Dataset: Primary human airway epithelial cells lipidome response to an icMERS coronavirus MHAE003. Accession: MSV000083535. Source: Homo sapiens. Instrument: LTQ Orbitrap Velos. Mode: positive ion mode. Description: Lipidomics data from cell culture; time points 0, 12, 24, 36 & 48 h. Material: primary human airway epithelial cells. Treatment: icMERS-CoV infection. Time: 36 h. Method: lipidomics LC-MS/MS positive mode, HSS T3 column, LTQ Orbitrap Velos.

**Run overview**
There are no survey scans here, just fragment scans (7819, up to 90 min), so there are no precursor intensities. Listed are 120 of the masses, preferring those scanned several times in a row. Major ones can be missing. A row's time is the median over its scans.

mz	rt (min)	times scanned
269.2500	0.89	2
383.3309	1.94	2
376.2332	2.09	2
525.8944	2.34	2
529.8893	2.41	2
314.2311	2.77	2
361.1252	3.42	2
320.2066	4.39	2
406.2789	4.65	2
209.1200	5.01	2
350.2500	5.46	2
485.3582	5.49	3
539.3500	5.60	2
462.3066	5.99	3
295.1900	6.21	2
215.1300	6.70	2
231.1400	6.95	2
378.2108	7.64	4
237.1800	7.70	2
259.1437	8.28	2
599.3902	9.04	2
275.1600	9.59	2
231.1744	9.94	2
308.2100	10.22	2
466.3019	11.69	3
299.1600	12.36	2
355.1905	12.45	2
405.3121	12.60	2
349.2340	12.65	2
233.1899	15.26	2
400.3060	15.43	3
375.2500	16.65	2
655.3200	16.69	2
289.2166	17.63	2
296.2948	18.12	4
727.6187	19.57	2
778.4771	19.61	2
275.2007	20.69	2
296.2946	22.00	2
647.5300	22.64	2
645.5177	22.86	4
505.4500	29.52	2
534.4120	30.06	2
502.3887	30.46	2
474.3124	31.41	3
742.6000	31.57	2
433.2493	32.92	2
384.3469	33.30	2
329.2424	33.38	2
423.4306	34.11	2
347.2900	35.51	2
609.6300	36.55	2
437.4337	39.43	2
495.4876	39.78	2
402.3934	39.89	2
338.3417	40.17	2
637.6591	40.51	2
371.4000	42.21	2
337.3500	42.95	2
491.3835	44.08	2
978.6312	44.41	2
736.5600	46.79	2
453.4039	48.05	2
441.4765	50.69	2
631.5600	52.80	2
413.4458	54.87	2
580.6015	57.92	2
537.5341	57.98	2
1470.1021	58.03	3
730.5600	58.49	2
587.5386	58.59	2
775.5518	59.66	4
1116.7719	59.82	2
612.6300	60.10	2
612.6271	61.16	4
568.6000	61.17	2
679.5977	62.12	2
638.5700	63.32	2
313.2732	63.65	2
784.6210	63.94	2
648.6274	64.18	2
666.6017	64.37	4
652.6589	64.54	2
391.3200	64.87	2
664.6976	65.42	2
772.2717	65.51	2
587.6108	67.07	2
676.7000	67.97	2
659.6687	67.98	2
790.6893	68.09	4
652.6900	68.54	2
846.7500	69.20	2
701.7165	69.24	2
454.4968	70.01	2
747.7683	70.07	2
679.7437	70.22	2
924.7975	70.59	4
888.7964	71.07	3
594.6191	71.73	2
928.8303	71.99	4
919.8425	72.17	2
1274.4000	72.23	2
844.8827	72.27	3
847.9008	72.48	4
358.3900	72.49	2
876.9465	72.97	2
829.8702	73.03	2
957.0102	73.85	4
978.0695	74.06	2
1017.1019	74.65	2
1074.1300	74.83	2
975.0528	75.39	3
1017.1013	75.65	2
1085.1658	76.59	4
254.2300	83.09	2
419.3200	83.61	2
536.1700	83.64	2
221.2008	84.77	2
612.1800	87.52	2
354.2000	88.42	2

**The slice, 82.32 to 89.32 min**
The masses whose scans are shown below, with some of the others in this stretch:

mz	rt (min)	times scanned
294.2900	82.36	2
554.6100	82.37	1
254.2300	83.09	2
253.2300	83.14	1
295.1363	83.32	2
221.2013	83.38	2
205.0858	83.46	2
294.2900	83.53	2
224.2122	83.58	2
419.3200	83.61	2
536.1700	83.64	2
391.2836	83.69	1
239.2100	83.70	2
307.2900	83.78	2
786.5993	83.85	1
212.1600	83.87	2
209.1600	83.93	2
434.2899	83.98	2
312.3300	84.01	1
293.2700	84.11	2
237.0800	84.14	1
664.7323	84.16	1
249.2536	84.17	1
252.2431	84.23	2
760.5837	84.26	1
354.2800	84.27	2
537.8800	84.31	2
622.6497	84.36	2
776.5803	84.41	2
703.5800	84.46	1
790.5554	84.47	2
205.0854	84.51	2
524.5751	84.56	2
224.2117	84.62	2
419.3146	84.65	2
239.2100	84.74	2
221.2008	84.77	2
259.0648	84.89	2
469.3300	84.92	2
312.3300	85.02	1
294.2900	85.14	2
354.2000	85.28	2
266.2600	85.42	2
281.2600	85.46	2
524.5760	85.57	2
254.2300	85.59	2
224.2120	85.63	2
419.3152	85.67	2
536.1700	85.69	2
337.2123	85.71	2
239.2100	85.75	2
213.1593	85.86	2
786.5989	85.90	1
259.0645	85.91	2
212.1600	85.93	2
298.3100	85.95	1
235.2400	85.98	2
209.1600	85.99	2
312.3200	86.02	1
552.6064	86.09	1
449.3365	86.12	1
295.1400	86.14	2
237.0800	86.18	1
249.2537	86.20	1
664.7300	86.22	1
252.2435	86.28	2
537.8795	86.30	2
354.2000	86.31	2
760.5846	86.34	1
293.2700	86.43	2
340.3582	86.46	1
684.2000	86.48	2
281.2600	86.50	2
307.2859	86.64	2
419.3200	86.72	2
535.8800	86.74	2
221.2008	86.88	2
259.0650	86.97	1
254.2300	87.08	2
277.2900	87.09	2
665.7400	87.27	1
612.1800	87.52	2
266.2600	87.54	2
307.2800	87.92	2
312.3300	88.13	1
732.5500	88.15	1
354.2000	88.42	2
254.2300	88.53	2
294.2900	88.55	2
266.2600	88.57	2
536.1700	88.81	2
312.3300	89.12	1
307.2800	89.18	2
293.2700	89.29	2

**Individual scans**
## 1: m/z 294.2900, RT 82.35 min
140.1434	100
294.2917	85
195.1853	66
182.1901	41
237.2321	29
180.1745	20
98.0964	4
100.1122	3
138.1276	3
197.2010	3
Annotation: Likely formula C18H35N3 ([M+H]+, ion C18H36N3+).
Peak assignments: 140.1434 = C9H18N+ (C9H18N2 lost); 180.1745 = C12H22N+ (C6H14N2 lost); 182.1901 = C12H24N+ (C6H12N2 lost); 195.1853 = C12H23N2+ (C6H13N lost); 237.2321 = C15H29N2+ (C3H7N lost); 294.2917 = C18H36N3+ (precursor)

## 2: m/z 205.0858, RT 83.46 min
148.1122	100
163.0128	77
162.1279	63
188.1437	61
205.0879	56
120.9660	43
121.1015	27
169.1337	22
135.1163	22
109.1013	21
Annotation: Small ions: 121.1015 C9H13+.

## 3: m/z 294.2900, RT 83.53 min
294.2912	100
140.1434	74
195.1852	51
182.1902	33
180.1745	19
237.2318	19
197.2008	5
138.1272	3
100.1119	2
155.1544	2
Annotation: Likely formula C18H35N3 ([M+H]+, ion C18H36N3+).
Peak assignments: 138.1272 = C9H16N+ (C9H20N2 lost); 140.1434 = C9H18N+ (C9H18N2 lost); 180.1745 = C12H22N+ (C6H14N2 lost); 182.1902 = C12H24N+ (C6H12N2 lost); 195.1852 = C12H23N2+ (C6H13N lost); 197.2008 = C12H25N2+ (C6H11N lost); 237.2318 = C15H29N2+ (C3H7N lost); 294.2912 = C18H36N3+ (precursor)

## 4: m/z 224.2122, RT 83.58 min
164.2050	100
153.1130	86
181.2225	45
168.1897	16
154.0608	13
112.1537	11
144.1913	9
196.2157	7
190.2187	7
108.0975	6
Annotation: Ion formula C13H26N3+; adduct and structure open. A better scan would help confirm this. Some main peaks are unassigned, so the spectrum may be mixed.

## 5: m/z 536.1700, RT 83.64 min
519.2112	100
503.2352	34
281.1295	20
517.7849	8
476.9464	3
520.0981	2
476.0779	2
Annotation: Likely siloxane background ion. A better scan would help confirm this.

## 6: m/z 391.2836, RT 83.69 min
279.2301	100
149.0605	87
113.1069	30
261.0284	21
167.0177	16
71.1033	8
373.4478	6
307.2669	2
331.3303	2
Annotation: Tentative composition C24H39O4+.
Peak assignments: 149.0605 = C9H9O2+; 279.2301 = C18H31O2+ (C6H8O2 lost)

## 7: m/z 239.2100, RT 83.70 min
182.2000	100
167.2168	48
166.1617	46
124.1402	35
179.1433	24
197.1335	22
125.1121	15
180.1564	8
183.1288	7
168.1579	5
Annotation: Ion formula C14H27N2O+; adduct and structure open. A better scan would help confirm this. Some main peaks are unassigned, so the spectrum may be mixed.

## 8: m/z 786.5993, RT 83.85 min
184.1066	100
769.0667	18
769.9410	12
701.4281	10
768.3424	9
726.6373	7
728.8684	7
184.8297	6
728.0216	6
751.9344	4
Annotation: Tentative composition C44H85NO8P+. Some main peaks are unassigned, so the spectrum may be mixed.

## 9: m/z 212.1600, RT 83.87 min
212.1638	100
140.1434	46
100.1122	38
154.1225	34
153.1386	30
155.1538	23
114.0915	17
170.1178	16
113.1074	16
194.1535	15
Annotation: Unknown.

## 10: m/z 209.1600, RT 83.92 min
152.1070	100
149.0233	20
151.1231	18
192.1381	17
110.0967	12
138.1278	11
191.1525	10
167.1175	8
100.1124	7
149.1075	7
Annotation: Not annotated.

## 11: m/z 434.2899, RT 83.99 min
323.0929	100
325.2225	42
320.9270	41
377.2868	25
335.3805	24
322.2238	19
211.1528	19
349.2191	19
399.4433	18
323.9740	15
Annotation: Tentative composition C25H40NO5+. Some main peaks are unassigned, so the spectrum may be mixed.

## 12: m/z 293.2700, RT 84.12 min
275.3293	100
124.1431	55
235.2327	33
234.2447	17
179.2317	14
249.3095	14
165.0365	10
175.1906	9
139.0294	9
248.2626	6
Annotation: Ion formula C17H33N4+; adduct and structure open. A better scan would help confirm this. Some main peaks are unassigned, so the spectrum may be mixed.

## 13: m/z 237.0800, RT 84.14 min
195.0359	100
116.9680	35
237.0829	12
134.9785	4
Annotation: Likely inorganic or metal-containing ion.

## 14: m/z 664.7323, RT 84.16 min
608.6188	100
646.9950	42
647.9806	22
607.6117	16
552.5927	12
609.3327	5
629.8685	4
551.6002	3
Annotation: Likely inorganic or metal-containing ion.

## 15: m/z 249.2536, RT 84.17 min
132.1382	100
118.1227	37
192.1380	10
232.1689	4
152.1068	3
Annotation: Small ions: 132.1382 C7H18NO+, 118.1227 C6H16NO+.

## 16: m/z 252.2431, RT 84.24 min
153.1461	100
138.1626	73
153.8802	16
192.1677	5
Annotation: Ion formula C15H30N3+; adduct and structure open. A better scan would help confirm this. Some main peaks are unassigned, so the spectrum may be mixed.

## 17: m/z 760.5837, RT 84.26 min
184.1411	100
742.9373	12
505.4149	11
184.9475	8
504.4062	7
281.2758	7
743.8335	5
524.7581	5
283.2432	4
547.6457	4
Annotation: Ion formula C42H83NO8P+; adduct and structure open. Some main peaks are unassigned, so the spectrum may be mixed.

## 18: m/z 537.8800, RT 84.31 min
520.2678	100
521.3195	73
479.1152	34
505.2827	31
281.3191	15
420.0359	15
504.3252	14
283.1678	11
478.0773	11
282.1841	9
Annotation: Likely inorganic or metal-containing ion. A better scan would help confirm this.

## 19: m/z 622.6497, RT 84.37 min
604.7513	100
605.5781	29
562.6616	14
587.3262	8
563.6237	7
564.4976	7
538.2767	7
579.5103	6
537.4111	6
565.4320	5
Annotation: Tentative composition C41H84NO2+. A better scan would help confirm this.

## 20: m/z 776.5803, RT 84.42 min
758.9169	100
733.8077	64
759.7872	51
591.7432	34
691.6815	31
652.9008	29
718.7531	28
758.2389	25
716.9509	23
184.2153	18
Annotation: Ion formula C42H83NO9P+; adduct and structure open. A better scan would help confirm this.

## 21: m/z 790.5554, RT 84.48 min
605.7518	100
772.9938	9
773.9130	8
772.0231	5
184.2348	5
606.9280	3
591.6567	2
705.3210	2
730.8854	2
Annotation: Ion formula C42H81NO10P+; adduct and structure open. A better scan would help confirm this. Some main peaks are unassigned, so the spectrum may be mixed.

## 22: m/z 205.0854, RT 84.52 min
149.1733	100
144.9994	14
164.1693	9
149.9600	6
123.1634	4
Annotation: Tentative composition C12H13O3+. Some main peaks are unassigned, so the spectrum may be mixed.

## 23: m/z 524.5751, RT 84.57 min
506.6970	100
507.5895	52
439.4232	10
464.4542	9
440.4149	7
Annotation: Tentative composition C35H74NO+.

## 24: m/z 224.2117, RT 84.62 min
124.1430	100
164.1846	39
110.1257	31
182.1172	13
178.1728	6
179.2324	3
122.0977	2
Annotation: Ion formula C13H26N3+; adduct and structure open. A better scan would help confirm this. Some main peaks are unassigned, so the spectrum may be mixed.

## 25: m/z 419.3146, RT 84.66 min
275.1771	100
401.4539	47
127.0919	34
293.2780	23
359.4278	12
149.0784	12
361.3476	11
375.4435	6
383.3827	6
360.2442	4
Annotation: Tentative composition C26H43O4+. A better scan would help confirm this. Some main peaks are unassigned, so the spectrum may be mixed.

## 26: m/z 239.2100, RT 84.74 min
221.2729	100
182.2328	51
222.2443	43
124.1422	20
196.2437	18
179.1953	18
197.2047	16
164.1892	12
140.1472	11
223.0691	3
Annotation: Ion formula C14H27N2O+; adduct and structure open. A better scan would help confirm this. Some main peaks are unassigned, so the spectrum may be mixed.

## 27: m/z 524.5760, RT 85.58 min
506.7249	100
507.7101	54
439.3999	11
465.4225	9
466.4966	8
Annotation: Tentative composition C35H74NO+.

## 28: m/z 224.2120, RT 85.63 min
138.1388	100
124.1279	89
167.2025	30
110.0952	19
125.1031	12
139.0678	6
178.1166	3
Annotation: Ion formula C13H26N3+; adduct and structure open. A better scan would help confirm this. Some main peaks are unassigned, so the spectrum may be mixed.

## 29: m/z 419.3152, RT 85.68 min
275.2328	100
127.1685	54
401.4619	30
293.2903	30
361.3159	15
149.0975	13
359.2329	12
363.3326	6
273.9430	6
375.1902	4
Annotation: Tentative composition C26H43O4+. A better scan would help confirm this. Some main peaks are unassigned, so the spectrum may be mixed.

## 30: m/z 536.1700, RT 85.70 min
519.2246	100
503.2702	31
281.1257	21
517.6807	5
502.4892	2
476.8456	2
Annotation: Likely siloxane background ion. A better scan would help confirm this.

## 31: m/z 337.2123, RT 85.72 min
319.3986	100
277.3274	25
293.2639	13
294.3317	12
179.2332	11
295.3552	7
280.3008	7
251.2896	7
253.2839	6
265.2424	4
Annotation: Tentative composition C18H29N2O4+. A better scan would help confirm this. Some main peaks are unassigned, so the spectrum may be mixed.

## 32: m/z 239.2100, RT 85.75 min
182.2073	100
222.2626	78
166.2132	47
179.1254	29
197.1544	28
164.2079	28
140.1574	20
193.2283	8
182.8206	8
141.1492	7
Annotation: Ion formula C14H27N2O+; adduct and structure open. A better scan would help confirm this. Some main peaks are unassigned, so the spectrum may be mixed.

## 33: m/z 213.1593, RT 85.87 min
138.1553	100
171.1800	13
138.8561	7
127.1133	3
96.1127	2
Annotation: Tentative composition C11H21N2O2+. Some main peaks are unassigned, so the spectrum may be mixed.

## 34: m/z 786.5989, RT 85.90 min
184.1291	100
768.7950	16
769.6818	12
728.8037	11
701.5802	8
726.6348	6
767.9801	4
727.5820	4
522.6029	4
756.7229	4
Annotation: Tentative composition C44H85NO8P+. Some main peaks are unassigned, so the spectrum may be mixed.

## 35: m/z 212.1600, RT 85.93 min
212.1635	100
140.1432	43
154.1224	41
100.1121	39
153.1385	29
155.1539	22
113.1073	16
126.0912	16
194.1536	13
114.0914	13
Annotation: No annotation.

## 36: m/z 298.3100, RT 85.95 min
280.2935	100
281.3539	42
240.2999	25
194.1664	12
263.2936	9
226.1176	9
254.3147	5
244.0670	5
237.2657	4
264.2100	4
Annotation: Tentative composition C19H40NO+. Some main peaks are unassigned, so the spectrum may be mixed.

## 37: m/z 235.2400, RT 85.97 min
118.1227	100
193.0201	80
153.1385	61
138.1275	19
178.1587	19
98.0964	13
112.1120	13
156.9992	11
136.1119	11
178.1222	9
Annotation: The ion at 118.1227 would be the monomer if this is a proton-bound dimer. Small ions: 118.1227 C6H16NO+.

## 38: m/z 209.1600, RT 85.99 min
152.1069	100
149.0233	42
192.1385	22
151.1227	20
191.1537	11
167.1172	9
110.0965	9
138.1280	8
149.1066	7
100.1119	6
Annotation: No annotation.

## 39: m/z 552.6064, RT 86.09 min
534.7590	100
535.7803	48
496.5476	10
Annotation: Tentative composition C37H78NO+.

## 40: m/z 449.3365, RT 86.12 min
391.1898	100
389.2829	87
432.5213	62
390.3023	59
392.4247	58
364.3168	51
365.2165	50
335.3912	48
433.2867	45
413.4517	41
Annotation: Tentative composition C26H45N2O4+.

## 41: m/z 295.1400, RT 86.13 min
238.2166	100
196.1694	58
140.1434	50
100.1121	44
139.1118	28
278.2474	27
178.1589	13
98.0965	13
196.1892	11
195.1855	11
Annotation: Small ions: 140.1434 C9H18N+, 100.1121 C6H14N+, 98.0965 C6H12N+.

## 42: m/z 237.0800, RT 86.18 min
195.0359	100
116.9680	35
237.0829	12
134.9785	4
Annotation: Likely inorganic or metal-containing ion.

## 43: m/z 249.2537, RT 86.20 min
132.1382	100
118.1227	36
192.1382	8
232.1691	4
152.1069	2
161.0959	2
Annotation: Small ions: 132.1382 C7H18NO+, 118.1227 C6H16NO+.

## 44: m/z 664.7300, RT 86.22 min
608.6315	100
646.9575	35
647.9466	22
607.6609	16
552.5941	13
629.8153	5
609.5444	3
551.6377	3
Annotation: Likely inorganic or metal-containing ion. A better scan would help confirm this.

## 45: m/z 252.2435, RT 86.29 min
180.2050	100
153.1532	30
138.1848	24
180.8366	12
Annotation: Ion formula C15H30N3+; adduct and structure open. A better scan would help confirm this. Some main peaks are unassigned, so the spectrum may be mixed.

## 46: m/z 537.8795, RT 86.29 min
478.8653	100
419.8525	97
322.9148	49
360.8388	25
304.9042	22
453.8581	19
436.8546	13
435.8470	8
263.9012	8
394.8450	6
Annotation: Likely inorganic or metal-containing ion.

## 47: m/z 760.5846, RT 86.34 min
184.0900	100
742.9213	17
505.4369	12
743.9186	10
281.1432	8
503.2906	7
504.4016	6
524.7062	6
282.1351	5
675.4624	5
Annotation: Tentative composition C42H83NO8P+.

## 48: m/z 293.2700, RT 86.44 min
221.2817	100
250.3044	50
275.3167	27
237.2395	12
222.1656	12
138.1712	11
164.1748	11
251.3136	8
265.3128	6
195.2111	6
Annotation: Ion formula C17H33N4+; adduct and structure open. A better scan would help confirm this. Some main peaks are unassigned, so the spectrum may be mixed.

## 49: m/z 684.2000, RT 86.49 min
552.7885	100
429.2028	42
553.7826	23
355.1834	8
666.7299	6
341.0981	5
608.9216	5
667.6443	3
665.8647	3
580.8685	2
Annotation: Likely siloxane background ion. A better scan would help confirm this.

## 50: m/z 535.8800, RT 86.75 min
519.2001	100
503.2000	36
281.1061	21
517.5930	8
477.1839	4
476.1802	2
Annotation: Likely siloxane background ion. A better scan would help confirm this.

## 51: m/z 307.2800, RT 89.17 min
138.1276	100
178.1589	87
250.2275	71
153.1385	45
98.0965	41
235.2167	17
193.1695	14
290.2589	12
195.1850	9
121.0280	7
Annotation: Small ions: 98.0965 C6H12N+.

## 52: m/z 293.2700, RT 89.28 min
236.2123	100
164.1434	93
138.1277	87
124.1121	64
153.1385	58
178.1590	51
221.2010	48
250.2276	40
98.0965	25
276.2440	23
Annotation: Likely formula C17H32N4 ([M+H]+, ion C17H33N4+).
Peak assignments: 98.0965 = C6H12N+ (C11H21N3 lost); 124.1121 = C8H14N+ (C9H19N3 lost); 138.1277 = C9H16N+ (C8H17N3 lost); 153.1385 = C9H17N2+ (C8H16N2 lost); 164.1434 = C11H18N+ (C6H15N3 lost); 178.1590 = C12H20N+ (C5H13N3 lost); 221.2010 = C14H25N2+ (C3H8N2 lost); 236.2123 = C14H26N3+ (C3H7N lost); 250.2276 = C15H28N3+ (C2H5N lost); 276.2440 = C17H30N3+ (NH3 lost)

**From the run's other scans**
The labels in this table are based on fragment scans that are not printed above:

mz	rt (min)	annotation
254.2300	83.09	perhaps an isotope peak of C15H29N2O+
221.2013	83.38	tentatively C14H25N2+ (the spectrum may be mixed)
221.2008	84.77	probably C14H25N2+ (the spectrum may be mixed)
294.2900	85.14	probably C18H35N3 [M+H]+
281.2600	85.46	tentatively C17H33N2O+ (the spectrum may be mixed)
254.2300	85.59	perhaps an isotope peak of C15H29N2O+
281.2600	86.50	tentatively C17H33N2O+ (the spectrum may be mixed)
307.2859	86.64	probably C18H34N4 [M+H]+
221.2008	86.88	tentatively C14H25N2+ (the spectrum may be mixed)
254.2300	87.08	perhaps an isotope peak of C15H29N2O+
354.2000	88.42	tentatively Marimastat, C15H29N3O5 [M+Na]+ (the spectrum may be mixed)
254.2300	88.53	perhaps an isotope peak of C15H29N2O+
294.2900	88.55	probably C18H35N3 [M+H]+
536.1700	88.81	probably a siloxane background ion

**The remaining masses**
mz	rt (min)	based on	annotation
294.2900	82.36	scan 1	probably C18H35N3 [M+H]+
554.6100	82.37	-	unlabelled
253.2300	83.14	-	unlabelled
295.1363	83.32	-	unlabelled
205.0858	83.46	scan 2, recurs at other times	unlabelled (perhaps background, or a peak's tail)
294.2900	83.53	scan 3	probably C18H35N3 [M+H]+
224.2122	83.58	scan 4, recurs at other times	probably C13H26N3+ (the spectrum may be mixed) (perhaps background, or a peak's tail)
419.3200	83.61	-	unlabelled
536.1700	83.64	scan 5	probably a siloxane background ion
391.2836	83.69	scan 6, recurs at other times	tentatively C24H39O4+ (perhaps background, or a peak's tail)
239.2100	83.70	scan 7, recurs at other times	probably C14H27N2O+ (the spectrum may be mixed) (perhaps background, or a peak's tail)
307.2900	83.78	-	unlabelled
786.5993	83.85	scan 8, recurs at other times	tentatively C44H85NO8P+ (the spectrum may be mixed) (perhaps background, or a peak's tail)
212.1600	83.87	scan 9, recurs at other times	unlabelled (perhaps background, or a peak's tail)
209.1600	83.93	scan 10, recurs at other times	unlabelled (perhaps background, or a peak's tail)
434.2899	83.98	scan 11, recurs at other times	tentatively C25H40NO5+ (the spectrum may be mixed) (perhaps background, or a peak's tail)
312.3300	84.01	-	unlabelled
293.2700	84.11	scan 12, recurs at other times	probably C17H33N4+ (the spectrum may be mixed) (perhaps background, or a peak's tail)
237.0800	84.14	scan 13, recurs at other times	probably an inorganic or metal-containing ion (perhaps background, or a peak's tail)
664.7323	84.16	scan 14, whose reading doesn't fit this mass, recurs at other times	unlabelled (perhaps background, or a peak's tail)
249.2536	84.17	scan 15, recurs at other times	unlabelled (perhaps background, or a peak's tail)
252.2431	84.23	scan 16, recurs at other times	probably C15H30N3+ (the spectrum may be mixed) (perhaps background, or a peak's tail)
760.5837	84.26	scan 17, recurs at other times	probably C42H83NO8P+ (the spectrum may be mixed) (perhaps background, or a peak's tail)
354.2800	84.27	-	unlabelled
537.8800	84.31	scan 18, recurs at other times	probably an inorganic or metal-containing ion (perhaps background, or a peak's tail)
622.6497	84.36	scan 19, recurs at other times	tentatively C41H84NO2+ (perhaps background, or a peak's tail)
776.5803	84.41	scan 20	probably C42H83NO9P+
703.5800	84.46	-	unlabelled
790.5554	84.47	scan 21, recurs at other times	probably C42H81NO10P+ (the spectrum may be mixed) (perhaps background, or a peak's tail)
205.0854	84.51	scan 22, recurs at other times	tentatively C12H13O3+ (the spectrum may be mixed) (perhaps background, or a peak's tail)
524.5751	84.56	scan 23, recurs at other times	tentatively C35H74NO+ (perhaps background, or a peak's tail)
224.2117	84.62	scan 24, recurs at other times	probably C13H26N3+ (the spectrum may be mixed) (perhaps background, or a peak's tail)
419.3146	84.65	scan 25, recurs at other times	tentatively C26H43O4+ (the spectrum may be mixed) (perhaps background, or a peak's tail)
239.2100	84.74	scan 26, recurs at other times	probably C14H27N2O+ (the spectrum may be mixed) (perhaps background, or a peak's tail)
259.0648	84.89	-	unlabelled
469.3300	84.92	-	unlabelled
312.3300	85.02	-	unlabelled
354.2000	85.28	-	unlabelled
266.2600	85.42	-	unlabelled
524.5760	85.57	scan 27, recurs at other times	tentatively C35H74NO+ (perhaps background, or a peak's tail)
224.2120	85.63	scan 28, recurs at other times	probably C13H26N3+ (the spectrum may be mixed) (perhaps background, or a peak's tail)
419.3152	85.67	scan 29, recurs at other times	tentatively C26H43O4+ (the spectrum may be mixed) (perhaps background, or a peak's tail)
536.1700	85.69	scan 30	probably a siloxane background ion
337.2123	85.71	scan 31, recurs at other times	tentatively C18H29N2O4+ (the spectrum may be mixed) (perhaps background, or a peak's tail)
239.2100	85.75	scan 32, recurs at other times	probably C14H27N2O+ (the spectrum may be mixed) (perhaps background, or a peak's tail)
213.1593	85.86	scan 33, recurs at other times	tentatively C11H21N2O2+ (the spectrum may be mixed) (perhaps background, or a peak's tail)
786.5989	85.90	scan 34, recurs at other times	tentatively C44H85NO8P+ (the spectrum may be mixed) (perhaps background, or a peak's tail)
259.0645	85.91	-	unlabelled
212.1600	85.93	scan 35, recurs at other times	unlabelled (perhaps background, or a peak's tail)
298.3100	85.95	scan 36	tentatively C19H40NO+ (the spectrum may be mixed)
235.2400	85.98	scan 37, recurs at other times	unlabelled (perhaps background, or a peak's tail)
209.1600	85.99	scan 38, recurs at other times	unlabelled (perhaps background, or a peak's tail)
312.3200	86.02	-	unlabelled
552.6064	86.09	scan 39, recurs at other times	tentatively C37H78NO+ (perhaps background, or a peak's tail)
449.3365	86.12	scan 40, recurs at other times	tentatively C26H45N2O4+ (perhaps background, or a peak's tail)
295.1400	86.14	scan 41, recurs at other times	unlabelled (perhaps background, or a peak's tail)
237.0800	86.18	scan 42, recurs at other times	probably an inorganic or metal-containing ion (perhaps background, or a peak's tail)
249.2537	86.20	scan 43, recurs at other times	unlabelled (perhaps background, or a peak's tail)
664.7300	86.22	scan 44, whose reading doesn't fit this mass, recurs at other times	unlabelled (perhaps background, or a peak's tail)
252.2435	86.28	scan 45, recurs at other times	probably C15H30N3+ (the spectrum may be mixed) (perhaps background, or a peak's tail)
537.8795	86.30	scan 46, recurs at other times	probably an inorganic or metal-containing ion (perhaps background, or a peak's tail)
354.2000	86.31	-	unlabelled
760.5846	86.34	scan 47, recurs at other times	tentatively C42H83NO8P+ (perhaps background, or a peak's tail)
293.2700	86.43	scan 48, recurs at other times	probably C17H33N4+ (the spectrum may be mixed) (perhaps background, or a peak's tail)
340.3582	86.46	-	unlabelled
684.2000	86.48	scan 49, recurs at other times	probably a siloxane background ion (perhaps background, or a peak's tail)
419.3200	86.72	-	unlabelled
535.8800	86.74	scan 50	probably a siloxane background ion
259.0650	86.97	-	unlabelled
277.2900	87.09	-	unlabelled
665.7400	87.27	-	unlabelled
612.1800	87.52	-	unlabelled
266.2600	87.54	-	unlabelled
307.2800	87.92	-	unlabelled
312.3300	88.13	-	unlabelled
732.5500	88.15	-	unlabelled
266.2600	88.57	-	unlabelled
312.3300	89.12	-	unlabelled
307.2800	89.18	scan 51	unlabelled
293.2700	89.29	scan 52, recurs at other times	probably C17H32N4 [M+H]+ (perhaps background, or a peak's tail)